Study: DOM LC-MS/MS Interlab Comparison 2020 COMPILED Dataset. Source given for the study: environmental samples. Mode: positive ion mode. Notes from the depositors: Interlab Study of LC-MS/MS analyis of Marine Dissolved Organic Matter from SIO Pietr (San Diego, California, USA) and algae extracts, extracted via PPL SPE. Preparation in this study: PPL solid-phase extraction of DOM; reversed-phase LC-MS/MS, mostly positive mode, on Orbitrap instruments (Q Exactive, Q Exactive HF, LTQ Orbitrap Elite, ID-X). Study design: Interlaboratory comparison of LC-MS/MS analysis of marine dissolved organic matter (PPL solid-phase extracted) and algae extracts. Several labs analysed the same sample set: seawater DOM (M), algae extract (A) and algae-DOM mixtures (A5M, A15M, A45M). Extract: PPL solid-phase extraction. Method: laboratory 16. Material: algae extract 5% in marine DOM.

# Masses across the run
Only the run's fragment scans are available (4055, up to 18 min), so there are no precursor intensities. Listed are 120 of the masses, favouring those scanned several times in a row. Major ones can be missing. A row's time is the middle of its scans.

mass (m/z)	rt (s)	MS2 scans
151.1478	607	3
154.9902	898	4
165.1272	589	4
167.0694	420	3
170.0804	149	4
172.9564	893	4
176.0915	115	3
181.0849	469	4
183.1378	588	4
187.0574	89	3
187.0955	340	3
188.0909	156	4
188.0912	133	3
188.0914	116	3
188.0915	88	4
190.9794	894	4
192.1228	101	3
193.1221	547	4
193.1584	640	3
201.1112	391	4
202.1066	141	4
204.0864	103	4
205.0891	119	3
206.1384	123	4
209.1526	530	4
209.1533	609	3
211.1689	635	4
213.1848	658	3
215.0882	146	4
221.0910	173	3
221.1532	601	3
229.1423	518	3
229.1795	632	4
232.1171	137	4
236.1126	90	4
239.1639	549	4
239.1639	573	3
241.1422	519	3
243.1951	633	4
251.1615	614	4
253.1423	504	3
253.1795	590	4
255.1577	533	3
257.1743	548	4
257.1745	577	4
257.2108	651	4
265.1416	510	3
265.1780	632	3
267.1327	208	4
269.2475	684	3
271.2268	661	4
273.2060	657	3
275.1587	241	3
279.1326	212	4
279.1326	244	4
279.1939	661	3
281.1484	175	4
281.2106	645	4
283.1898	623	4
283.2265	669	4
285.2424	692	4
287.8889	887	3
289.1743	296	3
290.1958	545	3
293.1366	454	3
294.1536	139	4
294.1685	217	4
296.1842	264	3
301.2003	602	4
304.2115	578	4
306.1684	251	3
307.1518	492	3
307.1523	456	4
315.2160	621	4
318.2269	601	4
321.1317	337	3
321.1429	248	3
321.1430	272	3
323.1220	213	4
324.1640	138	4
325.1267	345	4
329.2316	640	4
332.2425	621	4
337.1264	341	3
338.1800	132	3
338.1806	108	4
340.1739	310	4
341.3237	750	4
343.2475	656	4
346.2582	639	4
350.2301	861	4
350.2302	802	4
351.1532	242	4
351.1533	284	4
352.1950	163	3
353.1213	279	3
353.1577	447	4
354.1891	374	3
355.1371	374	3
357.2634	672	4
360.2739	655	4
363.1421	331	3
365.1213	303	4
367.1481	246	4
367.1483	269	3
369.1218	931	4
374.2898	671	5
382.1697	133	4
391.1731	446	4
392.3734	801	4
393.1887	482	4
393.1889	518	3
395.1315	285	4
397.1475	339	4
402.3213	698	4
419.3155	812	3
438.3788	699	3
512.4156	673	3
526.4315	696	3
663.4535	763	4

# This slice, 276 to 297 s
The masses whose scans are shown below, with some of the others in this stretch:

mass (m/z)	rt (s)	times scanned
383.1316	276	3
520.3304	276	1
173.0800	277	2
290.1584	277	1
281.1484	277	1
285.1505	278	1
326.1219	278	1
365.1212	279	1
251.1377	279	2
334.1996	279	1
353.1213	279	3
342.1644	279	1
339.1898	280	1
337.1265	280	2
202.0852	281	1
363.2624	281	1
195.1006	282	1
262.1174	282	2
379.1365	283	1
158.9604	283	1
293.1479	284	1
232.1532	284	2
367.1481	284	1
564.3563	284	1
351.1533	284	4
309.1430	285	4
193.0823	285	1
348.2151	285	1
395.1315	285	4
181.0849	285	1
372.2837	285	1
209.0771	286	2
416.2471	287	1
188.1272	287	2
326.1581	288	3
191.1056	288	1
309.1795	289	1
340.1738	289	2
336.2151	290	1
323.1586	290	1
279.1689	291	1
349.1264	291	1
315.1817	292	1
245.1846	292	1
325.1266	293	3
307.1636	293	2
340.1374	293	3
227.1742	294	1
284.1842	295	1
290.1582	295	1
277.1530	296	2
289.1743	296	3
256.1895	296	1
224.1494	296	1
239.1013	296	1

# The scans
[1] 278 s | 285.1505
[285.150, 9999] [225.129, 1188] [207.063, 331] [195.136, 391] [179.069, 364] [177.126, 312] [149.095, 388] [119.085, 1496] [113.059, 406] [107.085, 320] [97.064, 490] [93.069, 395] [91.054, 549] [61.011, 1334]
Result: Mass differences fit C2H4O2 to 225.129. By mass alone: 119.085 C9H11+, 107.085 C8H11+, 93.069 C7H9+, 91.054 C7H7+. Possible markers: 91.054 (benzyl or tropylium). No formula scored well. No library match.

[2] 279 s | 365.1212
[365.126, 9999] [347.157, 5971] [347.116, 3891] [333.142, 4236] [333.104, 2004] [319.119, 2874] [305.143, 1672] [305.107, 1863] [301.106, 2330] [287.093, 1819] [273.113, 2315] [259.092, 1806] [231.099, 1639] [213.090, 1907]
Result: Probably not a sample metabolite as such: calcium adduct ion, CaC16H25N2O3S+. Estimated probability 0.71.

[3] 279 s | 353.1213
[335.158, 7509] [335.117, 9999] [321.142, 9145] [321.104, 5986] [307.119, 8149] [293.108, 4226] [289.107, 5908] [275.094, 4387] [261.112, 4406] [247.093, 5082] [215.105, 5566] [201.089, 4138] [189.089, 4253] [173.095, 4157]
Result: Best ion formula, uncertain: C17H21O8+. Estimated probability 0.60.
Assigned peaks: 173.095: C12H13O+ | 201.089: C13H13O2+ | 215.105: C14H15O2+ | 261.112: C15H17O4+ (C2H4O4 lost) | 289.107: C16H17O5+ (CH2O2 + H2O lost)

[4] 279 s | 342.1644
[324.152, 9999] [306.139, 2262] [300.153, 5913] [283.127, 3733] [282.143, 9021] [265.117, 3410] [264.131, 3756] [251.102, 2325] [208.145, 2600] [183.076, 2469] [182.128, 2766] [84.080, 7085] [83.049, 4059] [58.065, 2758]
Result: Ion C15H24N3O6+, likely [M+H]+ of C15H23N3O6; structure open. Estimated probability 0.92.
Assigned peaks: 58.065: C3H8N+ | 83.049: C5H7O+ | 84.080: C5H10N+ | 182.128: C9H16N3O+ | 183.076: C8H11N2O3+ | 251.102: C12H15N2O4+ (C3H9NO2 lost) | 265.117: C13H17N2O4+ (C2H7NO2 lost) | 282.143: C13H20N3O4+ (C2H4O2 lost) | 283.127: C13H19N2O5+ (C2H5NO lost) | 300.153: C13H22N3O5+ (C2H2O lost)

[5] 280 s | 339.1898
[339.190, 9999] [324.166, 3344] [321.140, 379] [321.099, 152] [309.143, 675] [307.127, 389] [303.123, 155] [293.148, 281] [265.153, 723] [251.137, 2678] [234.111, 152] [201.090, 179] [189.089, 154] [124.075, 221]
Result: Best ion formula, uncertain: C17H27N2O5+. This scan alone may not settle the call. Estimated probability 0.76.
Assigned peaks: 124.075: C7H10NO+ | 189.089: C12H13O2+ | 234.111: C13H16NO3+ | 251.137: C13H19N2O3+ (C4H8O2 lost) | 265.153: C14H21N2O3+ (C3H6O2 lost) | 293.148: C15H21N2O4+ (C2H6O lost) | 309.143: C15H21N2O5+ (C2H6 lost) | 324.166: C16H24N2O5+• | 339.190: precursor

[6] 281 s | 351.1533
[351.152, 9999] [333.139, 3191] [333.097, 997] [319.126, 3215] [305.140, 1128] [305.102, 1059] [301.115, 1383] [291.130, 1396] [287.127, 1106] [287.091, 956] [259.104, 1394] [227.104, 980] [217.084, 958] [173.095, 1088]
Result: Composition C17H23N2O6+; not identified further. This scan alone may not settle the call. Estimated probability 0.97.
Assigned peaks: 173.095: C12H13O+ | 217.084: C13H13O3+ | 259.104: C11H17NO6+• | 287.091: C16H15O5+ | 305.102: C16H17O6+ (CH6N2 lost) | 319.126: C16H19N2O5+ (CH4O lost) | 351.152: precursor

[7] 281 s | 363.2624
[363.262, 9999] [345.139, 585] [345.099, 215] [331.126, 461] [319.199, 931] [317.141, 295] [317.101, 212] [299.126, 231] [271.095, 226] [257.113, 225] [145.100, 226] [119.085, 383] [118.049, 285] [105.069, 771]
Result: By mass alone: 145.100 C11H13+, 119.085 C9H11+, 118.049 C4H8NO3+, 105.069 C8H9+. No formula scored well. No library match.

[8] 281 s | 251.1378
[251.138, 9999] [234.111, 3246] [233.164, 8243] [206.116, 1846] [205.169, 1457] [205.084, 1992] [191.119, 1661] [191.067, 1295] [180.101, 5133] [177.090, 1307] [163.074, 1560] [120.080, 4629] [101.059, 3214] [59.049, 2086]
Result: Ion C13H19N2O3+, likely [M+H]+ of C13H18N2O3; structure open. Estimated probability 0.79.
Assigned peaks: 59.049: C3H7O+ | 101.059: C5H9O2+ | 120.080: C8H10N+ | 163.074: C10H11O2+ (C3H8N2O lost) | 177.090: C11H13O2+ (C2H6N2O lost) | 180.101: C10H14NO2+ (C3H5NO lost) | 206.116: C12H16NO2+ (CH3NO lost) | 234.111: C13H16NO3+ (NH3 lost) | 251.138: precursor

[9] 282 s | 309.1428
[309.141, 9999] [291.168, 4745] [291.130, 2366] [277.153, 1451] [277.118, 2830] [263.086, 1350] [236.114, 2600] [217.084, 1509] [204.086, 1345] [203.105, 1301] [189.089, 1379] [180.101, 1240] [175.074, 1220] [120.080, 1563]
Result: Ion C15H21N2O5+, likely [M+H]+ of C15H20N2O5; structure open. Estimated probability 0.95. Class: Carboxylic acids and derivatives.
Assigned peaks: 120.080: C8H10N+ | 175.074: C11H11O2+ | 180.101: C10H14NO2+ | 189.089: C12H13O2+ | 203.105: C13H15O2+ | 204.086: C8H14NO5+ | 236.114: C12H16N2O3+• | 277.118: C14H17N2O4+ (CH4O lost) | 309.141: precursor
Candidates for C15H20N2O5 [M+H]+, with the chance of each: COC(=O)C(Cc1ccccc1)NC(=O)CCC(N)C(=O)O (in silico) (0.16) | not listed (0.84)

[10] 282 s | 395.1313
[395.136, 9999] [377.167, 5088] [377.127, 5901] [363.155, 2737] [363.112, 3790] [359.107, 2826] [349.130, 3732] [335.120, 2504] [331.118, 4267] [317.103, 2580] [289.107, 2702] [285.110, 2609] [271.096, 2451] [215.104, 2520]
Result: No formula scored well. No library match.

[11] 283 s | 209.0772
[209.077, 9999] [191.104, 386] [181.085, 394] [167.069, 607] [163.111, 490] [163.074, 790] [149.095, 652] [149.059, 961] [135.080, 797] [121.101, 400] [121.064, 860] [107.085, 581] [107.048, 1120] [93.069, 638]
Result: Best ion formula, uncertain: C9H14NaO4+. Estimated probability 0.58.
Assigned peaks: 93.069: C7H9+ | 107.048: C7H7O+ | 107.085: C8H11+ | 121.064: C8H9O+ | 135.080: C9H11O+ | 149.059: C9H9O2+ | 167.069: C9H11O3+ | 209.077: precursor

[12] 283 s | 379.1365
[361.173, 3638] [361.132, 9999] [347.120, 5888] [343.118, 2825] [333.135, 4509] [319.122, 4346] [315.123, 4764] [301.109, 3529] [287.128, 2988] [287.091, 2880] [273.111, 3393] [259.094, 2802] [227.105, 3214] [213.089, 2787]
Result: No formula scored well. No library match.

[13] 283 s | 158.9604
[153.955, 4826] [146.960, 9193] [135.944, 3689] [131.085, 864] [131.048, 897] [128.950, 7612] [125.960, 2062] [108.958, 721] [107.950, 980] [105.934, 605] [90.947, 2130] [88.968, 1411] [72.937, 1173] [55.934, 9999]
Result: Likely inorganic or metal-containing ion. Estimated probability 0.80.

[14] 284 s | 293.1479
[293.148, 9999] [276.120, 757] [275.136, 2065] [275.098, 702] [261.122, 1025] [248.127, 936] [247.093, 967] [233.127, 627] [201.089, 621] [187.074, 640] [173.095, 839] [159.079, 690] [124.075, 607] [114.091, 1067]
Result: Composition C15H21N2O4+; not identified further. This scan alone may not settle the call. Estimated probability 0.93.
Assigned peaks: 114.091: C6H12NO+ | 124.075: C7H10NO+ | 159.079: C11H11O+ | 173.095: C12H13O+ | 187.074: C12H11O2+ | 233.127: C13H17N2O2+ (C2H4O2 lost) | 248.127: C14H18NO3+ (CH3NO lost) | 261.122: C14H17N2O3+ (CH4O lost) | 293.148: precursor

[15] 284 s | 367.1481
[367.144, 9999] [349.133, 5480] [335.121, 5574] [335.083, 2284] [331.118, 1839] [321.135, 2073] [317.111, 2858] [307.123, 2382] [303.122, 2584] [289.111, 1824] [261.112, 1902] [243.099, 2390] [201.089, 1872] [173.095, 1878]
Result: Mass differences fit CH4O to 335.121. No formula scored well. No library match.

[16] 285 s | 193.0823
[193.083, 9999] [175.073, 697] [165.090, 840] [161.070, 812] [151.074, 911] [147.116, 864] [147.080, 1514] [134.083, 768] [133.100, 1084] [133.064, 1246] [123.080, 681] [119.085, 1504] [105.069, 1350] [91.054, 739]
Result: Ion C9H14NaO3+, likely [M+Na]+ of C9H14O3; structure open. Estimated probability 0.77.
Assigned peaks: 91.054: C7H7+ | 105.069: C8H9+ | 119.085: C9H11+ | 123.080: C8H11O+ (CH3NaO2 lost) | 133.064: C9H9O+ | 151.074: C9H11O2+ | 175.073: C9H12NaO2+ (H2O lost) | 193.083: precursor

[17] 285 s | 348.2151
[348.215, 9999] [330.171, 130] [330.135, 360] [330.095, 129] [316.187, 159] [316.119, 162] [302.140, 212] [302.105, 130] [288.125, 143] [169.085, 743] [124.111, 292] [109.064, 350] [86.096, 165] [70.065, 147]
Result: Composition C20H30NO4+; not identified further. This scan alone may not settle the call. Estimated probability 0.93.
Assigned peaks: 70.065: C4H8N+ | 86.096: C5H12N+ | 109.064: C7H9O+ | 124.111: C8H14N+ | 169.085: C9H13O3+ | 348.215: precursor

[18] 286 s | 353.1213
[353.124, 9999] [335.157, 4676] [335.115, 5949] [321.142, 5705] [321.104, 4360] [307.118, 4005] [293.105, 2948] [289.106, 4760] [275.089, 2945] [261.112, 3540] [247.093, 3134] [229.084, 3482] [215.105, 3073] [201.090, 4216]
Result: Probably not a sample metabolite as such: calcium adduct ion, CaC15H25N2O3S+. Estimated probability 0.66.

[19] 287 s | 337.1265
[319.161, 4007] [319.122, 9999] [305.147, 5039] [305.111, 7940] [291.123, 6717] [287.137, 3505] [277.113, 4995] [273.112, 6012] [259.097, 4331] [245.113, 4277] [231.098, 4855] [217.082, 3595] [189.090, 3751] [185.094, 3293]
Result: Mass differences fit CH2O2 + H2O to 273.112. No formula scored well. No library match.

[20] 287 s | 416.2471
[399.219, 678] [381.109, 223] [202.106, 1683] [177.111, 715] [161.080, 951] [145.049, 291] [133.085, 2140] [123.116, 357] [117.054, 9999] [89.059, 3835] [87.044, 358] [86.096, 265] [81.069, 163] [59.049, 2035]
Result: Tentatively COC(=O)COCCOCCOCCOCCOCCOCCOCCO (C17H34O10, [M+NH4]+). Estimated probability 0.69. Class: Carboxylic acids and derivatives.
Assigned peaks: 59.049: C3H7O+ | 89.059: C4H9O2+ | 117.054: C5H9O3+ | 133.085: C6H13O3+ | 161.080: C7H13O4+ | 177.111: C8H17O4+ | 202.106: C9H16NO4+ | 399.219: C17H35O10+ (NH3 lost)
Candidates for C17H34O10 [M+NH4]+, with the chance of each: COC(=O)COCCOCCOCCOCCOCCOCCOCCO (0.69) | O=C(O)CCOCCOCCOCCOCCOCCOCCOCCO (0.04) | not listed (0.27)

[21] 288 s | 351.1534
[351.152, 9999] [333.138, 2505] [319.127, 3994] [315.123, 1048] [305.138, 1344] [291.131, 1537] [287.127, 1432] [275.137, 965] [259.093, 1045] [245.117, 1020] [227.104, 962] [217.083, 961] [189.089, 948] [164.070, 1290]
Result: Composition C17H23N2O6+; not identified further. This scan alone may not settle the call. Estimated probability 0.95.
Assigned peaks: 164.070: C9H10NO2+ | 189.089: C12H13O2+ | 245.117: C15H17O3+ | 259.093: C10H15N2O6+ (C7H8 lost) | 275.137: C15H19N2O3+ (C2H4O3 lost) | 291.131: C15H19N2O4+ (C2H4O2 lost) | 319.127: C16H19N2O5+ (CH4O lost) | 351.152: precursor

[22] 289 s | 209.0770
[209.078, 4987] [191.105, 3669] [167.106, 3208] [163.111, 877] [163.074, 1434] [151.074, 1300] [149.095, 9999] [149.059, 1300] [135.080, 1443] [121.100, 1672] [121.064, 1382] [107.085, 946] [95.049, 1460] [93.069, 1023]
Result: Best ion formula, uncertain: C9H14NaO4+.

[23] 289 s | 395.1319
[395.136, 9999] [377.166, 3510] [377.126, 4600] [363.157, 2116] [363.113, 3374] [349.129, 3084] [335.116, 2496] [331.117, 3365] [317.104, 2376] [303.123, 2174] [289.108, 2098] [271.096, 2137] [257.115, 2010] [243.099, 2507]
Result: Mass differences fit CH2O2 + H2O to 331.117. No formula scored well. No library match.

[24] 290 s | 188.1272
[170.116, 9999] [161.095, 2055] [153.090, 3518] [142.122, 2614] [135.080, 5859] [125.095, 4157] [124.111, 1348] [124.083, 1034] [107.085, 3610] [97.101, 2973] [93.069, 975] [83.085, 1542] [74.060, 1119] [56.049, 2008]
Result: Tentatively 9-amino-9-oxononanoic acid, NC(=O)CCCCCCCC(=O)O (C9H17NO3, [M+H]+). Estimated probability 0.51. Class: Fatty Acyls.
Assigned peaks: 56.049: C3H6N+ | 74.060: C3H8NO+ | 83.085: C6H11+ | 93.069: C7H9+ | 97.101: C7H13+ (C2H5NO3 lost) | 107.085: C8H11+ | 124.111: C8H14N+ (CH2O2 + H2O lost) | 125.095: C8H13O+ (CH5NO2 lost) | 135.080: C9H11O+ (2 H2O + NH3 lost) | 142.122: C8H16NO+ (CH2O2 lost) | 153.090: C9H13O2+ (H2O + NH3 lost) | 170.116: C9H16NO2+ (H2O lost)
Candidates for C9H17NO3 [M+H]+, with the chance of each: 9-amino-9-oxononanoic acid, NC(=O)CCCCCCCC(=O)O (0.51) | 8-amino-7-oxononanoic acid, CC(N)C(=O)CCCCCC(=O)O (0.07) | 8-amino-2-methyl-8-oxooctanoic acid, CC(CCCCCC(N)=O)C(=O)O (0.05) | not listed (0.37)

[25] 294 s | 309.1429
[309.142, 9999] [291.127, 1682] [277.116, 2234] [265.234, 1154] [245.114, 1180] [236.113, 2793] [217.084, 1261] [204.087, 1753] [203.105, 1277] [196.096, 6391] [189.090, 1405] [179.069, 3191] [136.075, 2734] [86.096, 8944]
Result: Ion C15H21N2O5+, likely [M+H]+ of C15H20N2O5; structure open. Estimated probability 0.87. Class: Carboxylic acids and derivatives.
Assigned peaks: 86.096: C5H12N+ | 136.075: C8H10NO+ | 179.069: C10H11O3+ | 189.090: C12H13O2+ | 196.096: C10H14NO3+ | 204.087: C8H14NO5+ | 277.116: C14H17N2O4+ (CH4O lost) | 309.142: precursor

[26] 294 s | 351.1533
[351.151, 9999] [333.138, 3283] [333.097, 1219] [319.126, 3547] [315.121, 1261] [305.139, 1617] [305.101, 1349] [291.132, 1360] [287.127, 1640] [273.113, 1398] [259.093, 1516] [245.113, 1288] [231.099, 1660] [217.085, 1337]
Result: Mass differences fit CH4O to 319.126, C2H4O2 to 291.132. No formula scored well. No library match.

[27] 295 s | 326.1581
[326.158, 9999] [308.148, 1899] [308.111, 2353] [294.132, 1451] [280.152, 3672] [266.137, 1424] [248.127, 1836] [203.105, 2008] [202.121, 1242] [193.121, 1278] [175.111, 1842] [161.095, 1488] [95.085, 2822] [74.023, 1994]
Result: Ion C16H24NO6+, likely [M+H]+ of C16H23NO6; structure open. Estimated probability 0.85. Class: Carboxylic acids and derivatives.
Assigned peaks: 74.023: C2H4NO2+ | 95.085: C7H11+ | 161.095: C11H13O+ | 175.111: C12H15O+ | 193.121: C12H17O2+ | 202.121: C13H16NO+ | 203.105: C13H15O2+ | 248.127: C14H18NO3+ (C2H6O3 lost) | 266.137: C14H20NO4+ (C2H4O2 lost) | 280.152: C15H22NO4+ (CH2O2 lost) | 294.132: C15H20NO5+ (CH4O lost) | 308.148: C16H22NO5+ (H2O lost) | 326.158: precursor

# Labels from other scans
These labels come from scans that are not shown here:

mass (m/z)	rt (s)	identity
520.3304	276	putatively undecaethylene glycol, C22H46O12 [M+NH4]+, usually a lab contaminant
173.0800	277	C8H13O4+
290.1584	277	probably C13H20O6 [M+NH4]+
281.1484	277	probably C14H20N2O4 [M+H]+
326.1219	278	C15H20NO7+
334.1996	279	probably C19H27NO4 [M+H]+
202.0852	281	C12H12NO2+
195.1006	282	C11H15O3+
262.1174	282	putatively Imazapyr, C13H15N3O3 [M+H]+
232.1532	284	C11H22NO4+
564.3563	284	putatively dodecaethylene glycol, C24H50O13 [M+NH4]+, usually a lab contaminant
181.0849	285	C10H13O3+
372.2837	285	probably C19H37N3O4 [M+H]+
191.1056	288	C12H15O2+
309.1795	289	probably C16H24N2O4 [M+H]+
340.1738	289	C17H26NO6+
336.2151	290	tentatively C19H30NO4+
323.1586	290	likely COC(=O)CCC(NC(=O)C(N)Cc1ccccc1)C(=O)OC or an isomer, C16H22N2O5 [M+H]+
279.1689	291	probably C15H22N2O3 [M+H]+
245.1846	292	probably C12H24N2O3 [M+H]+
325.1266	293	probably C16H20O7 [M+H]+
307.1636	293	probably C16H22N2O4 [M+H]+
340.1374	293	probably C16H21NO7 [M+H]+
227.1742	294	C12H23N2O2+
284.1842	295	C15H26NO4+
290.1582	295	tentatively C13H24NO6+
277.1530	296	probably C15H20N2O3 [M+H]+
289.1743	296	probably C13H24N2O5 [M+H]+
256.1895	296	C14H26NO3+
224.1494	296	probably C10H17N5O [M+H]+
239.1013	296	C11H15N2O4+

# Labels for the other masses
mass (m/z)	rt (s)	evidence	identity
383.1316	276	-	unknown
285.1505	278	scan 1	unknown
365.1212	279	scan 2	probably a calcium adduct ion
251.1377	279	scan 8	probably C13H18N2O3 [M+H]+
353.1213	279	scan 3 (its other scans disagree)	tentatively C17H21O8+
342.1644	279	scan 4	probably C15H23N3O6 [M+H]+
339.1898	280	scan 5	tentatively C17H27N2O5+
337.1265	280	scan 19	unknown
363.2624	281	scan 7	unknown
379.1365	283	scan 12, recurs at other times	unknown (perhaps background, or a peak's tail)
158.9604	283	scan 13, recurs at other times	probably an inorganic or metal-containing ion (perhaps background, or a peak's tail)
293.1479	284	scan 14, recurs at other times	probably C15H21N2O4+ (perhaps background, or a peak's tail)
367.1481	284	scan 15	unknown
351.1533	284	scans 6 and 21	probably C17H23N2O6+
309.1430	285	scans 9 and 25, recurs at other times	probably C15H20N2O5 [M+H]+ (perhaps background, or a peak's tail)
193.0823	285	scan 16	probably C9H14O3 [M+Na]+
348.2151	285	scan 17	probably C20H30NO4+
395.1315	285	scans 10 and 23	unknown
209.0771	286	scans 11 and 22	tentatively C9H14NaO4+
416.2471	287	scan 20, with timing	tentatively COC(=O)COCCOCCOCCOCCOCCOCCOCCO, C17H34O10 [M+NH4]+, usually a lab contaminant, though it may just be [M+2Na-H]+ of the molecule that gives 372.2837 (C19H37N3O4)
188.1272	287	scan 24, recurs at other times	tentatively 9-amino-9-oxononanoic acid, C9H17NO3 [M+H]+ (perhaps background, or a peak's tail)
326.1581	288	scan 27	probably C16H23NO6 [M+H]+
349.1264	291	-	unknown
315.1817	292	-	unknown